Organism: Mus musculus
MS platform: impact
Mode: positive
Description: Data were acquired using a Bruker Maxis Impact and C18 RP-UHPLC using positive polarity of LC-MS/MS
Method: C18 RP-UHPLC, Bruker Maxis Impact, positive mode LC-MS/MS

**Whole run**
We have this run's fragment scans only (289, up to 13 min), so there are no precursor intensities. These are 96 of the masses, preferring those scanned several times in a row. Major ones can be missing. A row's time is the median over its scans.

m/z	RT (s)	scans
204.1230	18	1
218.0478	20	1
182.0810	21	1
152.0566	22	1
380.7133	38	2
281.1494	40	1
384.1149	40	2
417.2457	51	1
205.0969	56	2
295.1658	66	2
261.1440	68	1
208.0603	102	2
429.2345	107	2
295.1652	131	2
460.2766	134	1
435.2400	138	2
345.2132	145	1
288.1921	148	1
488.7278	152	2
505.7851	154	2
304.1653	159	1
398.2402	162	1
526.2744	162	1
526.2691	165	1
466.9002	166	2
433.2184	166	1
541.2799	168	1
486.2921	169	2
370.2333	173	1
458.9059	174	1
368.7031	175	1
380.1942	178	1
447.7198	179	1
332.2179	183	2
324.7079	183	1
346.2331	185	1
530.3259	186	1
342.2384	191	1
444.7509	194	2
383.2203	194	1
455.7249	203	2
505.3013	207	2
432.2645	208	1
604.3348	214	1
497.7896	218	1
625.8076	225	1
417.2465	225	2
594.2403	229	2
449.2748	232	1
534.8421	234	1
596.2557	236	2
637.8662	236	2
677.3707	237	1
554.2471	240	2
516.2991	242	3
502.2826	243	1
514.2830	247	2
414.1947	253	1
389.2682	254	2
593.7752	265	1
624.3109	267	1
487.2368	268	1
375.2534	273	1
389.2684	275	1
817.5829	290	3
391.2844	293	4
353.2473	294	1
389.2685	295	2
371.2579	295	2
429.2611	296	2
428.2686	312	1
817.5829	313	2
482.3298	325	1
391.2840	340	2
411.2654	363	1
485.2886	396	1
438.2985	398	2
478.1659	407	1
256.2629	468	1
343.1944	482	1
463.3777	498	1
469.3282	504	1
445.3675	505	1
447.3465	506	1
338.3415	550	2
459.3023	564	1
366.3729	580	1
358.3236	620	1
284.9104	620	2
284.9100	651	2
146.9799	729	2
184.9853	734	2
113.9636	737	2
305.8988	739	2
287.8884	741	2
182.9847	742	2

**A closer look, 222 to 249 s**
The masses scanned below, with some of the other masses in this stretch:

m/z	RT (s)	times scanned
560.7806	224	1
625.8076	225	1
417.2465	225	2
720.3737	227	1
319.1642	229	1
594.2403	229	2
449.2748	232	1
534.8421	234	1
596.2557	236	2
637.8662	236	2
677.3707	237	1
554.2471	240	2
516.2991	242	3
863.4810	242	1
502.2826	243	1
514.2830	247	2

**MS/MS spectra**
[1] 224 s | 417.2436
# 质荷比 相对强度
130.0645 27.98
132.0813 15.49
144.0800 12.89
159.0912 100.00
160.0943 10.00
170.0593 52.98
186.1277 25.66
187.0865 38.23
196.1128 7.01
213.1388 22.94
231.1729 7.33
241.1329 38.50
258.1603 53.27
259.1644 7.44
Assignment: Low-mass fragments fit 159.0912 C10H11N2+, 144.0800 C10H10N+, 132.0813 C9H10N+, 130.0645 C9H8N+.

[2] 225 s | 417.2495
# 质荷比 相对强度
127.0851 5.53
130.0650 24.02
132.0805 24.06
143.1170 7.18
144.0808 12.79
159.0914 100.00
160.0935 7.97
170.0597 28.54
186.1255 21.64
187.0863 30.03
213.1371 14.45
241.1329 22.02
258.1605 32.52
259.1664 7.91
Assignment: [M+H]+ of C22H32N4O4; a weak lead is CC(C)CC(NC(=O)C(NC(=O)C(N)Cc1c[nH]c2ccccc12)C(C)C)C(=O)O or something close to it.
Possible structures for C22H32N4O4 [M+H]+ (probability):
- CC(C)CC(NC(=O)C(NC(=O)C(N)Cc1c[nH]c2ccccc12)C(C)C)C(=O)O (0.24)
- CCC(C)C(NC(=O)C(NC(=O)C(N)Cc1c[nH]c2ccccc12)C(C)C)C(=O)O (0.07)
- something else (0.69)
Peak assignments:
- 130.0650 C9H8N+
- 132.0805 C9H10N+
- 143.1170 C7H15N2O+
- 144.0808 C10H10N+
- 159.0914 C10H11N2+
- 170.0597 C11H8NO+
- 187.0863 C11H11N2O+
- 241.1329 C15H17N2O+
- 258.1605 C15H20N3O+

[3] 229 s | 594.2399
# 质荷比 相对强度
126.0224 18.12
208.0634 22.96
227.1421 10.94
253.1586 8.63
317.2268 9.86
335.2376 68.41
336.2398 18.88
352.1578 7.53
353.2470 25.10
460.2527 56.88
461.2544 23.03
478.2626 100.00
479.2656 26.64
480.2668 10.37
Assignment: C26H44NO10S2+; most likely C26H43NO10S2 as [M+H]+. No structure assigned.
Possible structures for C26H43NO10S2 [M+H]+ (probability):
- CC(CCC(=O)NCCS(=O)(=O)O)C1CCC2C3C(=O)CC4CC(OS(=O)(=O)O)CCC4(C)C3CC(O)C12C (in silico) (0.04)
- CC(CCC(=O)NCCS(=O)(=O)O)C1CCC2C3C(OS(=O)(=O)O)CC4CC(=O)CCC4(C)C3CC(O)C12C (in silico) (0.03)
- CC(CCC(=O)NCCS(=O)(=O)O)C1CCC2C3C(O)CC4CC(=O)CCC4(C)C3CC(OS(=O)(=O)O)C12C (in silico) (0.03)
- something else (0.90)
Peak assignments:
- 126.0224 C2H8NO3S+
- 208.0634 C7H14NO4S+
- 227.1421 C16H19O+
- 253.1586 C18H21O+
- 317.2268 C24H29+
- 335.2376 C24H31O+
- 352.1578 C18H26NO4S+
- 353.2470 C24H33O2+

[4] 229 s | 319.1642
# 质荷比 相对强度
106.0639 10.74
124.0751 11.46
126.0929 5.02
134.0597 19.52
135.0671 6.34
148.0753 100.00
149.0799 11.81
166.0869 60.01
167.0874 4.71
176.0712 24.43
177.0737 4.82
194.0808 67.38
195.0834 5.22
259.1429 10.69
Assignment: C17H23N2O4+; most likely C17H22N2O4 as [M+H]+. No structure assigned.
Peak assignments:
- 124.0751 C7H10NO+
- 134.0597 C8H8NO+
- 148.0753 C9H10NO+
- 166.0869 C9H12NO2+
- 176.0712 C10H10NO2+
- 194.0808 C10H12NO3+
- 259.1429 C15H19N2O2+

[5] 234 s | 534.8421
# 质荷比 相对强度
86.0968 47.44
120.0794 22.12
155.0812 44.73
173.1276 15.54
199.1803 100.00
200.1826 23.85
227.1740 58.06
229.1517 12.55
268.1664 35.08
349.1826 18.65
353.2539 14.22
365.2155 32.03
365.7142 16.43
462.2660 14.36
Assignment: Low-mass fragments fit 155.0812 C7H11N2O2+, 86.0968 C5H12N+.

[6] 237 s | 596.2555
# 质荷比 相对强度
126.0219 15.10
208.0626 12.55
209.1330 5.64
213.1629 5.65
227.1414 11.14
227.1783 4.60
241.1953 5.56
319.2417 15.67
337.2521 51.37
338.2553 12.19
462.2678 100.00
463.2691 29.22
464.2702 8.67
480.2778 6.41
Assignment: [M+H]+ of C26H45NO10S2; a weak lead is 3-Sulfocholyltaurine, CC(CCC(=O)NCCS(=O)(=O)O)C1CCC2C3C(O)CC4CC(OS(=O)(=O)O)CCC4(C)C3CC(O)C12C or something close to it.
Possible structures for C26H45NO10S2 [M+H]+ (probability):
- 3-Sulfocholyltaurine, CC(CCC(=O)NCCS(=O)(=O)O)C1CCC2C3C(O)CC4CC(OS(=O)(=O)O)CCC4(C)C3CC(O)C12C (0.40)
- CC(CCC(=O)NCCS(=O)(=O)O)C1CCC2C3C(OS(=O)(=O)O)CC4CC(O)CCC4(C)C3CC(O)C12C (0.13)
- CC(CCC(=O)NCCS(=O)(=O)O)C1CCC2C3C(OS(=O)(=O)O)C(O)C4CC(O)CCC4(C)C3CCC12C (0.06)
- something else (0.41)
Peak assignments:
- 126.0219 C2H8NO3S+
- 208.0626 C7H14NO4S+
- 209.1330 C16H17+
- 213.1629 C16H21+
- 227.1783 C17H23+
- 241.1953 C18H25+
- 319.2417 C24H31+
- 337.2521 C24H33O+
- 480.2778 C22H42NO10+

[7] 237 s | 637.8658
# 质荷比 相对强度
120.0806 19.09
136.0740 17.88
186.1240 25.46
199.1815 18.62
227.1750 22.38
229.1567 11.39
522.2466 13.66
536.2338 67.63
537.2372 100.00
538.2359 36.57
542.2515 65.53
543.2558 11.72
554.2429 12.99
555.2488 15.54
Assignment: Unassigned.

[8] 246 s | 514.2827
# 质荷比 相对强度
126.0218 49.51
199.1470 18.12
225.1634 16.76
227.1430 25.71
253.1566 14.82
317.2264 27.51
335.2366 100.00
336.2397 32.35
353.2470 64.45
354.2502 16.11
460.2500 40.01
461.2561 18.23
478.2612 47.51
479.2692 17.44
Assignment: [M+H]+ of C26H43NO7S; best candidate, uncertain: 7-oxo-taurodeoxycholate, CC(CCC(=O)NCCS(=O)(=O)O)C1CCC2C3C(=O)CC4CC(O)CCC4(C)C3CC(O)C12C.
Possible structures for C26H43NO7S [M+H]+ (probability):
- 7-oxo-taurodeoxycholate, CC(CCC(=O)NCCS(=O)(=O)O)C1CCC2C3C(=O)CC4CC(O)CCC4(C)C3CC(O)C12C (0.70)
- something else (0.30)
Peak assignments:
- 126.0218 C2H8NO3S+
- 199.1470 C15H19+
- 225.1634 C17H21+
- 227.1430 C16H19O+
- 317.2264 C24H29+
- 335.2366 C24H31O+
- 353.2470 C24H33O2+
- 460.2500 C26H38NO4S+
- 478.2612 C26H40NO5S+
- 479.2692 C26H41NO5S+•

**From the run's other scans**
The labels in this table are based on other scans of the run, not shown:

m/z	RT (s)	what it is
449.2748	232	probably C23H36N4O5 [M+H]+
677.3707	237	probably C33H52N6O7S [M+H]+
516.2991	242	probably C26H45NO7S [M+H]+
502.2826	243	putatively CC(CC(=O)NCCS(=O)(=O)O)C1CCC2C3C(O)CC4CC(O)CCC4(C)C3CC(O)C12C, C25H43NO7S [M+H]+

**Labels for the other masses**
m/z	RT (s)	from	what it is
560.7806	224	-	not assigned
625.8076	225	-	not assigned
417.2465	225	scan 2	tentatively CC(C)CC(NC(=O)C(NC(=O)C(N)Cc1c[nH]c2ccccc12)C(C)C)C(=O)O or an isomer, C22H32N4O4 [M+H]+
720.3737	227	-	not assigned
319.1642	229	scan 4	probably C17H22N2O4 [M+H]+
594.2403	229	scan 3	probably C26H43NO10S2 [M+H]+
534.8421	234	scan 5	not assigned
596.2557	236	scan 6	tentatively 3-Sulfocholyltaurine or an isomer, C26H45NO10S2 [M+H]+
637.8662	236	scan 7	not assigned
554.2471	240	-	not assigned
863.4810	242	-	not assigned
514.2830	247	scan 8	tentatively 7-oxo-taurodeoxycholate, C26H43NO7S [M+H]+